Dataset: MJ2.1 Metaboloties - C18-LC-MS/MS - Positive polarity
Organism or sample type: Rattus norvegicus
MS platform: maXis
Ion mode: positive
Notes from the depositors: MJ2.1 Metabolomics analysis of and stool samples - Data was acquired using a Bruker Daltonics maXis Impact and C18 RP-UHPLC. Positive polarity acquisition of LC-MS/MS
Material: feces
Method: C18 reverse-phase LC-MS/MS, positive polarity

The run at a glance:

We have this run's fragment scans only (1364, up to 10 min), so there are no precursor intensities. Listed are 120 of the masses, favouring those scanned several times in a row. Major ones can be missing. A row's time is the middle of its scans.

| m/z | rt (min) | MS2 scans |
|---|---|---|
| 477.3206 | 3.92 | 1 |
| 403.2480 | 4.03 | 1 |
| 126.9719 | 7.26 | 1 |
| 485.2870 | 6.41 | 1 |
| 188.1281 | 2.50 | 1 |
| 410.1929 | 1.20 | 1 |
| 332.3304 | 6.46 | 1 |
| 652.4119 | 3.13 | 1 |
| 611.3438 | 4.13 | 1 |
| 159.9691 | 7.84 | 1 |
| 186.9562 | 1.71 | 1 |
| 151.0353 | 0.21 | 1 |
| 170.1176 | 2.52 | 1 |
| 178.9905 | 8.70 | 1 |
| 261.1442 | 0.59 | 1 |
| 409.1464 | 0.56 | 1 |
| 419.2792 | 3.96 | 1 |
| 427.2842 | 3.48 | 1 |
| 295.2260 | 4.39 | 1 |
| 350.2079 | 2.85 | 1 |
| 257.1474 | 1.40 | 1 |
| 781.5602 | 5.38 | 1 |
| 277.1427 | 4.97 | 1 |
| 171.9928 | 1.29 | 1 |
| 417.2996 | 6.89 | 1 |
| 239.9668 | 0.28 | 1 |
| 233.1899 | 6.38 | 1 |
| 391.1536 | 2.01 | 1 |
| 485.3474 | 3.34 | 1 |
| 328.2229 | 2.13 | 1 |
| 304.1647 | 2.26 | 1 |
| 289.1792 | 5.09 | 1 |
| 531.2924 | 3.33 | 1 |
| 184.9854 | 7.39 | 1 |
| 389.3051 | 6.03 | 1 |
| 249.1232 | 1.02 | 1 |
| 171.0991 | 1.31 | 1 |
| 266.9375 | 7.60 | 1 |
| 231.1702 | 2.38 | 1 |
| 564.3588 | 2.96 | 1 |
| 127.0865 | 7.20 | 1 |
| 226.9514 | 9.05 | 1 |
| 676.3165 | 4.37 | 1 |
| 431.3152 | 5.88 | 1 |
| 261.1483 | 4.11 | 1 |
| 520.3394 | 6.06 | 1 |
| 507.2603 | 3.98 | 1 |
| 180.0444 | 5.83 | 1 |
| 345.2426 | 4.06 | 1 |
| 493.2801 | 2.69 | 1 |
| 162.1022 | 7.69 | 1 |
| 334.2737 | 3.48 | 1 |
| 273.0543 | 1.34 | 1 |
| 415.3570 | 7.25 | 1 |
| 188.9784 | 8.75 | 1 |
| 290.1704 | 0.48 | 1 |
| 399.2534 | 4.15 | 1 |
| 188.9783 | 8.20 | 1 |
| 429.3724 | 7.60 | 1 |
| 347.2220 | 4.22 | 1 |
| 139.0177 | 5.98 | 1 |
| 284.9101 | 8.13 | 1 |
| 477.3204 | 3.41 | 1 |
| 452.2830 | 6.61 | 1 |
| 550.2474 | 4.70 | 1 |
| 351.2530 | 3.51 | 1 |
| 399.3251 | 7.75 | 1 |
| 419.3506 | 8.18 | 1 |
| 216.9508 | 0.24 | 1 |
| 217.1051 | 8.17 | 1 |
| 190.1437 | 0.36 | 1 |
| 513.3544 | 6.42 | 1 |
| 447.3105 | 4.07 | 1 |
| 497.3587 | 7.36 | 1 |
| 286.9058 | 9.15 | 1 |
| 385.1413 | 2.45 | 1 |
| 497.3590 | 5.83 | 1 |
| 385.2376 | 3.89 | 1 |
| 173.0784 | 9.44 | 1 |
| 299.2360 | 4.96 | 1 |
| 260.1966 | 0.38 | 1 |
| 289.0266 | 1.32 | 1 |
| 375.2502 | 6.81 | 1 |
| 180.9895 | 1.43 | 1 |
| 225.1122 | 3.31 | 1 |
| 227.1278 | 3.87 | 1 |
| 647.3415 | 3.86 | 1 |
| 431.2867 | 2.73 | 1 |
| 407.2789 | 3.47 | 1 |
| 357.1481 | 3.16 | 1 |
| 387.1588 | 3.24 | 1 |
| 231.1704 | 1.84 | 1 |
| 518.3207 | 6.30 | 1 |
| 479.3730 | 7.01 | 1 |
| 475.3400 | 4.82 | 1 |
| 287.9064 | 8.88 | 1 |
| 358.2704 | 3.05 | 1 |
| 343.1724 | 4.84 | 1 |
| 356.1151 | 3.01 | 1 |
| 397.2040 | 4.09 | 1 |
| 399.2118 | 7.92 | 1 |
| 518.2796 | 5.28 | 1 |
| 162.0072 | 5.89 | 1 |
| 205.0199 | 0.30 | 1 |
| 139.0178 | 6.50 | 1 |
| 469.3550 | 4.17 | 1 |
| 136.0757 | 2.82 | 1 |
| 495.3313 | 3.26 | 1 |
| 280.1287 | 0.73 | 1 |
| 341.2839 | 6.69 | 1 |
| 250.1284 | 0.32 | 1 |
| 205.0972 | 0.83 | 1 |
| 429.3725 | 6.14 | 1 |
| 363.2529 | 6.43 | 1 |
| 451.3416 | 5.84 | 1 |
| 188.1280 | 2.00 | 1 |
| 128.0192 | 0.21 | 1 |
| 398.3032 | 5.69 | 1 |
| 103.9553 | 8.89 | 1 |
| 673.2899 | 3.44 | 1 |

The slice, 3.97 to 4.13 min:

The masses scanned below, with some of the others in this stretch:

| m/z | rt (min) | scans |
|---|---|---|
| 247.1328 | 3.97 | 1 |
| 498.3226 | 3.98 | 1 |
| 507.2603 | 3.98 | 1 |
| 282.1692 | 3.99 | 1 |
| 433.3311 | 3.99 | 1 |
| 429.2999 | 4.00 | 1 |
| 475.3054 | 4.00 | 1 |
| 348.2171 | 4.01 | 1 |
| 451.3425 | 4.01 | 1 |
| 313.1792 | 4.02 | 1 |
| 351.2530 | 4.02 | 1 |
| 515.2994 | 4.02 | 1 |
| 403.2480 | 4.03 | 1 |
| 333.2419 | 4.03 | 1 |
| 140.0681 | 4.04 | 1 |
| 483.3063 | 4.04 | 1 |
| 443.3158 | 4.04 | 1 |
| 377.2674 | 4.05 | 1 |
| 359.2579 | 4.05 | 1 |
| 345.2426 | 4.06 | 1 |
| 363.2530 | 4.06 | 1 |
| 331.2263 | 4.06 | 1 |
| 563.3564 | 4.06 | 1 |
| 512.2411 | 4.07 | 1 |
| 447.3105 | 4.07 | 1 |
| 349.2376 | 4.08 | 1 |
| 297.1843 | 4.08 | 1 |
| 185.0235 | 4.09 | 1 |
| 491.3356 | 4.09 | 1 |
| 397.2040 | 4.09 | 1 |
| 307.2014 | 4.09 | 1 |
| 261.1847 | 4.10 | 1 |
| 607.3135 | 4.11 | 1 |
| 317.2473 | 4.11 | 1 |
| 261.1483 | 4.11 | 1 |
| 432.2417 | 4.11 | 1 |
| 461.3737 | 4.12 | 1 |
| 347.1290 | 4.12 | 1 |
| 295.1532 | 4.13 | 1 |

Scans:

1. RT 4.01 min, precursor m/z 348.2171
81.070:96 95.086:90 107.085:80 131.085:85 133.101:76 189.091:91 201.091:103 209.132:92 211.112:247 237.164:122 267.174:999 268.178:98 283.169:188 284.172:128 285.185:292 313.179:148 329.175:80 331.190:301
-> Ion C20H30NO4+, likely [M+NH4]+ of C20H26O4; structure open.
Peak formulas, by exact mass:
331.190 C20H27O4+ (loss of NH3)
313.179 C20H25O3+ (loss of H2O + NH3)
285.185 C19H25O2+ (loss of CH5NO2)
283.169 C19H23O2+
267.174 C19H23O+
237.164 C18H21+
201.091 C13H13O2+ (loss of C7H17NO2)
189.091 C12H13O2+ (loss of C8H17NO2)
133.101 C10H13+
131.085 C10H11+
107.085 C8H11+
95.086 C7H11+
81.070 C6H9+
Possible structures for C20H26O4 [M+NH4]+ (probability):
11% C=C1C(=O)C23CCC1CC2C12CCCC(C)(COC1=O)C2CC3O
5% C=C1C(=O)C23CCC4C5(C)CCCC4(OC5=O)C2(C)CCC1(O)C3
3% CC1(C(=O)O)CCCC2(C)C1CCC1(C=O)c3occc3CCC12
81% not listed

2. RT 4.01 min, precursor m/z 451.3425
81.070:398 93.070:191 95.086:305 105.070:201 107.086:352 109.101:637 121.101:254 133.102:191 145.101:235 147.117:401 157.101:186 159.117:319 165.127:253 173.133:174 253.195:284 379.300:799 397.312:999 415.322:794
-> Ion C27H47O5+, likely [M+H]+ of C27H46O5; structure open.
Peak formulas, by exact mass:
415.322 C27H43O3+ (loss of 2 H2O)
397.312 C27H41O2+ (loss of 3 H2O)
379.300 C27H39O+
173.133 C13H17+
165.127 C11H17O+
159.117 C12H15+
157.101 C12H13+
147.117 C11H15+
145.101 C11H13+
133.102 C10H13+
121.101 C9H13+
109.101 C8H13+
107.086 C8H11+
105.070 C8H9+
95.086 C7H11+
93.070 C7H9+
81.070 C6H9+

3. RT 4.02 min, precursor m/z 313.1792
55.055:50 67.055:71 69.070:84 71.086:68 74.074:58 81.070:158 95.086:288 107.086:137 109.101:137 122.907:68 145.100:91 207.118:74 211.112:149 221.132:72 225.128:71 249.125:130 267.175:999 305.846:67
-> Appears at about the same time as scan 1, and together they fit one molecule, C20H26O4, as [M+NH4]+ there and [M+H-H2O]+ here. That would make the ion C20H25O3+.
Peak formulas, by exact mass:
267.175 C19H23O+ (loss of CH2O2)
225.128 C16H17O+ (loss of C4H8O2)
221.132 C17H17+ (loss of C3H8O3)
211.112 C15H15O+ (loss of C5H10O2)
145.100 C11H13+ (loss of C9H12O3)
109.101 C8H13+
107.086 C8H11+
95.086 C7H11+
81.070 C6H9+
71.086 C5H11+
69.070 C5H9+
67.055 C5H7+
55.055 C4H7+

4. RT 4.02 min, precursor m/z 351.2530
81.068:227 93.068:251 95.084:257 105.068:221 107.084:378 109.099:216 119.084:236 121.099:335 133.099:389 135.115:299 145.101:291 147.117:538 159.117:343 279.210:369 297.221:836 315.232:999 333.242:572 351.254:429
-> Ion C21H35O4+, likely [M+H]+ of C21H34O4; structure open.
Peak formulas, by exact mass:
351.254 precursor
333.242 C21H33O3+ (loss of H2O)
315.232 C21H31O2+ (loss of 2 H2O)
297.221 C21H29O+ (loss of 3 H2O)
279.210 C21H27+
159.117 C12H15+ (loss of C9H20O4)
147.117 C11H15+
145.101 C11H13+
Possible structures for C21H34O4 [M+H]+ (probability):
30% 3alpha,20alpha,21-Trihydroxy-5beta-pregnane-11-one, CC12CC(=O)C3C(CCC4CC(O)CCC43C)C1CCC2C(O)CO
7% Pregnanetriolone, CC(O)C1(O)CCC2C3CCC4CC(O)CCC4(C)C3C(=O)CC21C
63% not listed

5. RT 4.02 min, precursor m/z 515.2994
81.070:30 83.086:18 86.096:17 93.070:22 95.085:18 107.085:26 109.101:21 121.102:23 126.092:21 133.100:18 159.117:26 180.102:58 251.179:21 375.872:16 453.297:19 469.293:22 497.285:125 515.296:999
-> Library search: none. No confident formula. Neutral losses: CH2O2 to 469.293. Fragments with one fitting formula: 159.117 C12H15+, 126.092 C7H12NO+, 121.102 C9H13+, 109.101 C8H13+, 107.085 C8H11+, 95.085 C7H11+, 93.070 C7H9+, 86.096 C5H12N+, 83.086 C6H11+, 81.070 C6H9+.

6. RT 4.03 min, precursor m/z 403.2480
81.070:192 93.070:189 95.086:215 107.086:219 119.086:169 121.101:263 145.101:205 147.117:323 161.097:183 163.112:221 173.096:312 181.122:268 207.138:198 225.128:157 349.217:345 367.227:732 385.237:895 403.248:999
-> Level 3: related to the [M+H-H2O]+ ion of Gitoxigenin, CC12CCC(O)CC1CCC1C2CCC2(C)C(C3=CC(=O)OC3)C(O)CC12O, with +CH2O (+30.0106 Da). Ion formula C24H35O5+. The scaffold is a hypothesis.
Peak formulas, by exact mass:
403.248 precursor
385.237 C24H33O4+ (loss of H2O)
367.227 C24H31O3+ (loss of 2 H2O)
349.217 C24H29O2+ (loss of 3 H2O)
225.128 C16H17O+ (loss of C8H18O4)
173.096 C12H13O+
163.112 C11H15O+
161.097 C11H13O+
147.117 C11H15+
145.101 C11H13+
121.101 C9H13+
119.086 C9H11+
107.086 C8H11+
95.086 C7H11+
93.070 C7H9+
81.070 C6H9+

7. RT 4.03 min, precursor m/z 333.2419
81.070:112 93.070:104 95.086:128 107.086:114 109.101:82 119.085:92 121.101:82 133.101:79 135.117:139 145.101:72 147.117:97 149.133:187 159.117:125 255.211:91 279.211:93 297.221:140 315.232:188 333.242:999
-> Comes out with scan 4, and together they fit one molecule, C21H34O4, as [M+H]+ there and [M+H-H2O]+ here. So this ion is probably C21H33O3+.
Peak formulas, by exact mass:
333.242 precursor
315.232 C21H31O2+ (loss of H2O)
297.221 C21H29O+ (loss of 2 H2O)
279.211 C21H27+ (loss of 3 H2O)
255.211 C19H27+ (loss of C2H6O3)
159.117 C12H15+ (loss of C9H18O3)
149.133 C11H17+ (loss of C10H16O3)
147.117 C11H15+ (loss of C10H18O3)
145.101 C11H13+ (loss of C10H20O3)
135.117 C10H15+ (loss of C11H18O3)
133.101 C10H13+
121.101 C9H13+
119.085 C9H11+
109.101 C8H13+
107.086 C8H11+
95.086 C7H11+
93.070 C7H9+
81.070 C6H9+

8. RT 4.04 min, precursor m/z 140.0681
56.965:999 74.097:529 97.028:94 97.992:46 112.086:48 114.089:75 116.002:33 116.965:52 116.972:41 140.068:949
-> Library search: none. No confident formula.

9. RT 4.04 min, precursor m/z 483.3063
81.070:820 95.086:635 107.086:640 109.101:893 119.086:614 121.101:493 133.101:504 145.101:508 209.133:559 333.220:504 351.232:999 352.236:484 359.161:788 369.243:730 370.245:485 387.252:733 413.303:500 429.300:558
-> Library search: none. Formula candidates: C25H43N2O7+, score 0.29. Fragments with one fitting formula: 145.101 C11H13+, 133.101 C10H13+, 121.101 C9H13+, 119.086 C9H11+, 109.101 C8H13+, 107.086 C8H11+, 95.086 C7H11+, 81.070 C6H9+.

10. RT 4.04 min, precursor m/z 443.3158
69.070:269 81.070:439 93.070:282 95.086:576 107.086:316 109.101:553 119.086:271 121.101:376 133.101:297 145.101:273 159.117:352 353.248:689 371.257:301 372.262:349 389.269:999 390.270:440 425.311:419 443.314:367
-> Ion formula C28H43O4+; adduct and structure open. This scan alone may not settle the call.
Peak formulas, by exact mass:
443.314 precursor
389.269 C24H37O4+ (loss of C4H6)
371.257 C24H35O3+ (loss of C4H8O)
353.248 C24H33O2+ (loss of C4H10O2)
159.117 C12H15+
145.101 C11H13+
133.101 C10H13+
121.101 C9H13+
119.086 C9H11+
109.101 C8H13+
107.086 C8H11+
95.086 C7H11+
93.070 C7H9+
81.070 C6H9+
69.070 C5H9+

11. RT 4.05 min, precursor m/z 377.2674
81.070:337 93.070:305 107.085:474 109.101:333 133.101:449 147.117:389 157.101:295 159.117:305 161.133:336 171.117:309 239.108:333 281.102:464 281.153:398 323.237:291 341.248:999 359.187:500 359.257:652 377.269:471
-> Best ion formula, uncertain: C23H37O4+. Another ion of the same compound would help confirm this.
Peak formulas, by exact mass:
377.269 precursor
359.257 C23H35O3+ (loss of H2O)
341.248 C23H33O2+ (loss of 2 H2O)
323.237 C23H31O+ (loss of 3 H2O)
171.117 C13H15+
161.133 C12H17+
159.117 C12H15+
157.101 C12H13+
147.117 C11H15+
133.101 C10H13+
109.101 C8H13+
107.085 C8H11+
93.070 C7H9+
81.070 C6H9+

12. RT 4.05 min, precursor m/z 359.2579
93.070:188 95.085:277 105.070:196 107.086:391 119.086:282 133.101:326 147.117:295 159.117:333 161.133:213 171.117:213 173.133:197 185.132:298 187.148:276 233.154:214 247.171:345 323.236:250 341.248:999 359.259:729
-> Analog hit: a known compound | CC(CCC(=O)O)C1CCC2C3C(O)C(C)C4CC(O)CCC4(C)C3CC(O)C12C | [M+H-2H2O]+ | delta -28.0313 | -C2H4. That gives C23H35O3+. Treat the relationship as a lead only.
Peak formulas, by exact mass:
359.259 precursor
341.248 C23H33O2+ (loss of H2O)
323.236 C23H31O+ (loss of 2 H2O)
247.171 C16H23O2+ (loss of C7H12O)
233.154 C15H21O2+ (loss of C8H14O)
187.148 C14H19+ (loss of C9H16O3)
185.132 C14H17+ (loss of C9H18O3)
173.133 C13H17+ (loss of C10H18O3)
171.117 C13H15+ (loss of C10H20O3)
161.133 C12H17+ (loss of C11H18O3)
159.117 C12H15+
147.117 C11H15+
133.101 C10H13+
119.086 C9H11+
107.086 C8H11+
105.070 C8H9+
95.085 C7H11+
93.070 C7H9+

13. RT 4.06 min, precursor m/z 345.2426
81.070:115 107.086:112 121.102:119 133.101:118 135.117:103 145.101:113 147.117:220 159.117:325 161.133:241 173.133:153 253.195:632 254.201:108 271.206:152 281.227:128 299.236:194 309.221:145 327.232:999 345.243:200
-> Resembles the [M+H-H2O]+ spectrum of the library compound (CC1(C(=O)O)CCCC2(C)C1CCC13CC(CCC21)C1(CO)OC31, m/z 317.2111); the precursor differs by +C2H4. That gives C22H33O3+. The scaffold is a hypothesis.
Peak formulas, by exact mass:
345.243 precursor
327.232 C22H31O2+ (loss of H2O)
309.221 C22H29O+ (loss of 2 H2O)
299.236 C21H31O+ (loss of CH2O2)
281.227 C21H29+ (loss of CH2O2 + H2O)
271.206 C19H27O+ (loss of C3H6O2)
253.195 C19H25+ (loss of C3H8O3)
173.133 C13H17+ (loss of C9H16O3)
161.133 C12H17+ (loss of C10H16O3)
159.117 C12H15+ (loss of C10H18O3)
147.117 C11H15+ (loss of C11H18O3)
145.101 C11H13+
135.117 C10H15+
133.101 C10H13+
121.102 C9H13+
107.086 C8H11+
81.070 C6H9+

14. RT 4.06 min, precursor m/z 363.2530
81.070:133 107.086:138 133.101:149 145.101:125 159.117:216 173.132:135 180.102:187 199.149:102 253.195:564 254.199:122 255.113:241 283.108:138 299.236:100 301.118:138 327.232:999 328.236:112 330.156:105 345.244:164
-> Ion C22H35O4+, likely [M+H]+ of C22H34O4; structure open.
Peak formulas, by exact mass:
327.232 C22H31O2+ (loss of 2 H2O)
299.236 C21H31O+ (loss of CH2O2 + H2O)
253.195 C19H25+
199.149 C15H19+ (loss of C7H16O4)
173.132 C13H17+ (loss of C9H18O4)
159.117 C12H15+
145.101 C11H13+
133.101 C10H13+
107.086 C8H11+
81.070 C6H9+
Possible structures (probability):
12% Dinorhyocholic acid, CC(C(=O)O)C1CCC2C3C(O)C(O)C4CC(O)CCC4(C)C3CCC12C as [M+H-H2O]+
9% CC1C(=O)OC2CC3C4CCC5CC(O)C(O)CC5(C)C4CCC3(C)C21 as [M+H]+
8% CC(C(=O)O)C1CCC2C3CCC4CC(O)CCC4(C)C3C(=O)CC12C as [M+H]+
7% Dinoravicholic acid, CC(C(=O)O)C1C(O)CC2C3C(O)CC4CC(O)CCC4(C)C3CCC21C as [M+H-H2O]+
64% not listed

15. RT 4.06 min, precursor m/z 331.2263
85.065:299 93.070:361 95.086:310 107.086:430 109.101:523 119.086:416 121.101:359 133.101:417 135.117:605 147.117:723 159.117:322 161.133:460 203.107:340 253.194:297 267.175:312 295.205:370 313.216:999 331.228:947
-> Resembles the [M+H]+ spectrum of 9-acetyl-17-hydroxy-10,14-dimethyl-20-oxahexacyclo[11.9.0.0<2,10>.0<4,9>.0<14, 19>.0<19,21>]docosane (CC(=O)C12CCCCC1CC1C3CC4OC45CC(O)CCC5(C)C3CCC12C, m/z 387.2894); the precursor differs by -C4H8. Formula C21H30O3, [M+H]+. Treat the relationship as a lead only.
Peak formulas, by exact mass:
331.228 precursor
313.216 C21H29O2+ (loss of H2O)
295.205 C21H27O+ (loss of 2 H2O)
253.194 C19H25+ (loss of C2H6O3)
161.133 C12H17+ (loss of C9H14O3)
159.117 C12H15+ (loss of C9H16O3)
147.117 C11H15+ (loss of C10H16O3)
135.117 C10H15+ (loss of C11H16O3)
133.101 C10H13+ (loss of C11H18O3)
121.101 C9H13+
119.086 C9H11+
109.101 C8H13+
107.086 C8H11+
95.086 C7H11+
93.070 C7H9+

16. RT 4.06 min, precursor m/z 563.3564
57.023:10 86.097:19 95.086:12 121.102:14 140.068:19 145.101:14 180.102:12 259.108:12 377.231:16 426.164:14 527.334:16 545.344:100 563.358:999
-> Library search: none. Formula candidates: C31H48N4NaO4+, score 0.14. Neutral losses: 2 H2O to 527.334. Fragments with one fitting formula: 145.101 C11H13+, 121.102 C9H13+, 95.086 C7H11+, 86.097 C5H12N+.

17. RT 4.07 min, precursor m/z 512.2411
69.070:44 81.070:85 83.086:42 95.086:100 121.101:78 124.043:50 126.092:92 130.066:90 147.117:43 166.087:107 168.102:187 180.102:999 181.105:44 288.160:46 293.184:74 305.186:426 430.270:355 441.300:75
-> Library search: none. No confident formula. Fragments with one fitting formula: 130.066 C9H8N+, 126.092 C7H12NO+, 121.101 C9H13+, 95.086 C7H11+, 81.070 C6H9+.

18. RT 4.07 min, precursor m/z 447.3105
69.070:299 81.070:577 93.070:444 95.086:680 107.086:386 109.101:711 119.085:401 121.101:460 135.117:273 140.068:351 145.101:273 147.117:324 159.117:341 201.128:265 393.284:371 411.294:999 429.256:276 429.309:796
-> Ion formula C27H43O5+; adduct and structure open.
Peak formulas, by exact mass:
201.128 C14H17O+
159.117 C12H15+
147.117 C11H15+
145.101 C11H13+
135.117 C10H15+
121.101 C9H13+
119.085 C9H11+
109.101 C8H13+
107.086 C8H11+
95.086 C7H11+
93.070 C7H9+
81.070 C6H9+
69.070 C5H9+

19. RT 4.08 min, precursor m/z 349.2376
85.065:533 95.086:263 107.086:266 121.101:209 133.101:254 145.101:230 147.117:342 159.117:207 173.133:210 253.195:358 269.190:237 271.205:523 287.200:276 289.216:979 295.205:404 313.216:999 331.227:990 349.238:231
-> Ion C21H33O4+, likely [M+H]+ of C21H32O4; structure open.
Peak formulas, by exact mass:
349.238 precursor
331.227 C21H31O3+ (loss of H2O)
313.216 C21H29O2+ (loss of 2 H2O)
295.205 C21H27O+ (loss of 3 H2O)
289.216 C19H29O2+ (loss of C2H4O2)
287.200 C19H27O2+ (loss of C2H6O2)
271.205 C19H27O+ (loss of C2H6O3)
269.190 C19H25O+
253.195 C19H25+
173.133 C13H17+ (loss of C8H16O4)
159.117 C12H15+ (loss of C9H18O4)
147.117 C11H15+
145.101 C11H13+
133.101 C10H13+
121.101 C9H13+
107.086 C8H11+
95.086 C7H11+
85.065 C5H9O+
Possible structures for C21H32O4 [M+H]+ (probability):
35% CC(=O)C1(O)CCC2C3CCC4CC(O)CCC4(C)C3C(=O)CC21C
9% CC(=O)C1CCC2C3CCC4CC(O)C(O)CC4(C)C3C(=O)CC12C
8% Alfadolone, CC12CC(=O)C3C(CCC4CC(O)CCC43C)C1CCC2C(=O)CO
4% CC(=O)C1CCC2C3CCC4CC(=O)C(O)(O)CC4(C)C3CCC12C
3% CC(=O)C1CCC2C3CCC4CC5(O)CCC4(C)C3(O5)C(O)CC12C
41% not listed

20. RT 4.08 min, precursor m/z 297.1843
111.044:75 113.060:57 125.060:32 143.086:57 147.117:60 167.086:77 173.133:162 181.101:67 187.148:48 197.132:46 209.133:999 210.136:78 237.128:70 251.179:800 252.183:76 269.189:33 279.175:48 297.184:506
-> Ion C20H25O2+, likely [M+H]+ of C20H24O2; structure open.
Peak formulas, by exact mass:
297.184 precursor
279.175 C20H23O+ (loss of H2O)
251.179 C19H23+ (loss of CH2O2)
237.128 C17H17O+ (loss of C3H8O)
209.133 C16H17+ (loss of C4H8O2)
197.132 C15H17+ (loss of C5H8O2)
187.148 C14H19+ (loss of C6H6O2)
181.101 C14H13+ (loss of C6H12O2)
173.133 C13H17+ (loss of C7H8O2)
167.086 C13H11+ (loss of C7H14O2)
147.117 C11H15+ (loss of C9H10O2)
143.086 C11H11+ (loss of C9H14O2)
113.060 C6H9O2+ (loss of C14H16)
111.044 C6H7O2+ (loss of C14H18)
Possible structures for C20H24O2 [M+H]+ (probability):
44% CC(C)c1ccc2c(c1)CCC1C3=C(CCC21C)C(=O)OC3
56% not listed

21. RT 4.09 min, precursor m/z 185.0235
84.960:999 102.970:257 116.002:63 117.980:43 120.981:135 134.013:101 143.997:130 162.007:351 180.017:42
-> Reads as calcium adduct ion (CaC5H9N2O3+).

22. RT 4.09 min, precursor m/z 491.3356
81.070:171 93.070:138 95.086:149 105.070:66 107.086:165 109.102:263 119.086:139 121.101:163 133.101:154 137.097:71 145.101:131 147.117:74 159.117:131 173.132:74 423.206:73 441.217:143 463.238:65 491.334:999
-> Best ion formula, uncertain: C27H48NaO6+.
Peak formulas, by exact mass:
491.334 precursor
173.132 C13H17+
159.117 C12H15+
147.117 C11H15+
145.101 C11H13+
137.097 C9H13O+
133.101 C10H13+
121.101 C9H13+
119.086 C9H11+
109.102 C8H13+
107.086 C8H11+
105.070 C8H9+
95.086 C7H11+
93.070 C7H9+
81.070 C6H9+

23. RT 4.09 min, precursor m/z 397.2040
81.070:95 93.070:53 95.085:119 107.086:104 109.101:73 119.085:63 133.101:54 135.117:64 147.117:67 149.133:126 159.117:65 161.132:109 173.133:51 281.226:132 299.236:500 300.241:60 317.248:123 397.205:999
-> Ion C21H33O5S+, likely [M+H]+ of C21H32O5S; structure open.
Peak formulas, by exact mass:
397.205 precursor
317.248 C21H33O2+ (loss of SO3)
299.236 C21H31O+ (loss of H2O4S)
173.133 C13H17+
161.132 C12H17+
159.117 C12H15+
149.133 C11H17+
147.117 C11H15+
135.117 C10H15+
133.101 C10H13+
119.085 C9H11+
109.101 C8H13+
107.086 C8H11+
95.085 C7H11+
93.070 C7H9+
81.070 C6H9+
Possible structures for C21H32O5S [M+H]+ (probability):
9% CC(=O)C1=CCC2C3CCC4CC(OS(=O)(=O)O)CCC4(C)C3CCC12C (in silico)
3% CC(=O)C1CCC2C3CC=C4CCCC(OS(=O)(=O)O)C4(C)C3CCC12C
88% not listed

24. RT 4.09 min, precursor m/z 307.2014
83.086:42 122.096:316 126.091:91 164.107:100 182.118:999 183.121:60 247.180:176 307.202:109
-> Best ion formula, uncertain: C17H27N2O3+.
Peak formulas, by exact mass:
307.202 precursor
247.180 C15H23N2O+ (loss of C2H4O2)
182.118 C10H16NO2+ (loss of C7H11NO)
164.107 C10H14NO+ (loss of C7H13NO2)
126.091 C7H12NO+ (loss of C10H15NO2)
122.096 C8H12N+ (loss of C9H15NO3)
83.086 C6H11+

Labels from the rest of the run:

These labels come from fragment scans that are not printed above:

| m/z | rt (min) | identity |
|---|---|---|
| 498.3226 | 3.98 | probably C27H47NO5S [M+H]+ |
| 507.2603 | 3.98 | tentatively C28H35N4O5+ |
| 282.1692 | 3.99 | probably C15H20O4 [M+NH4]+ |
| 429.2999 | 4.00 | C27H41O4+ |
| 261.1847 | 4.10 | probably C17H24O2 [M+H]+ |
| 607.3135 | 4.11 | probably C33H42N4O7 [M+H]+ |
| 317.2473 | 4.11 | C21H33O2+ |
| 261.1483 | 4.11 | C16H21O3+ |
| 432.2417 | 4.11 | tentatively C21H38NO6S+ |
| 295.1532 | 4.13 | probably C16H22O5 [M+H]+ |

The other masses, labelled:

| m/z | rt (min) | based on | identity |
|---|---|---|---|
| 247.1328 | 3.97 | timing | probably [M+H-H2O]+ of the molecule that gives 282.1692 (C15H20O4) |
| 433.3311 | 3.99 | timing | probably [M+H-H2O]+ of the molecule that gives 451.3425 (C27H46O5) |
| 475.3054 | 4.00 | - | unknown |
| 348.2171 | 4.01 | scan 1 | probably C20H26O4 [M+NH4]+ |
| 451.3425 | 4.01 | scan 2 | probably C27H46O5 [M+H]+ |
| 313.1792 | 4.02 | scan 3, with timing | probably [M+H-H2O]+ of the molecule that gives 348.2171 (C20H26O4) |
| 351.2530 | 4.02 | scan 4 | probably C21H34O4 [M+H]+ |
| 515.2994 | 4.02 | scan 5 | unknown |
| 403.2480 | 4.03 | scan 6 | C24H35O5+ |
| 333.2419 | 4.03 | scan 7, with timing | probably [M+H-H2O]+ of the molecule that gives 351.2530 (C21H34O4) |
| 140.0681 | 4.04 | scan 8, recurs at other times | unknown (perhaps background, or a peak's tail) |
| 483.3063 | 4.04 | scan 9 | unknown |
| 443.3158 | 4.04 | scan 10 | probably C28H43O4+ |
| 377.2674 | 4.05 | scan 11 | tentatively C23H37O4+ |
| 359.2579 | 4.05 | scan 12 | C23H35O3+ |
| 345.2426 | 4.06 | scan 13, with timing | probably [M+H-H2O]+ of the molecule that gives 363.2530 (C22H34O4) |
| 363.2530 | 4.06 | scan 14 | probably C22H34O4 [M+H]+ |
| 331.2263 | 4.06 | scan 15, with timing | probably [M+H-H2O]+ of the molecule that gives 349.2376 (C21H32O4) |
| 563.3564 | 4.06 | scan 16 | unknown |
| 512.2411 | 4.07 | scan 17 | unknown |
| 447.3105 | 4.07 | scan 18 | C27H43O5+ |
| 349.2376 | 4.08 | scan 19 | probably C21H32O4 [M+H]+ |
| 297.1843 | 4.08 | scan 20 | probably C20H24O2 [M+H]+ |
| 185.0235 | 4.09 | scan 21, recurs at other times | probably a calcium adduct ion (perhaps background, or a peak's tail) |
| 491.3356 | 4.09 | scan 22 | tentatively C27H48NaO6+ |
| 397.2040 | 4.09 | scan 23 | probably C21H32O5S [M+H]+ |
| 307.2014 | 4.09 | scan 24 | tentatively C17H27N2O3+ |
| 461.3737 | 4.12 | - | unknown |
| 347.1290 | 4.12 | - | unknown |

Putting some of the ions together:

- At 3.99 min, 2 masses probably come from one molecule, C15H20O4: 282.1692 [M+NH4]+ and 247.1328 [M+H-H2O]+.
- At 4.01 min, 2 masses probably come from one molecule, C20H26O4: 348.2171 [M+NH4]+ and 313.1792 [M+H-H2O]+.
- At 4.01 min, 2 masses probably come from one molecule, C27H46O5: 451.3425 [M+H]+ and 433.3311 [M+H-H2O]+.
- At 4.02 min, 2 masses probably come from one molecule, C21H34O4: 351.2530 [M+H]+ and 333.2419 [M+H-H2O]+.
- At 4.06 min, 2 masses probably come from one molecule, C22H34O4: 363.2530 [M+H]+ and 345.2426 [M+H-H2O]+.
- At 4.08 min, 2 masses probably come from one molecule, C21H32O4: 349.2376 [M+H]+ and 331.2263 [M+H-H2O]+.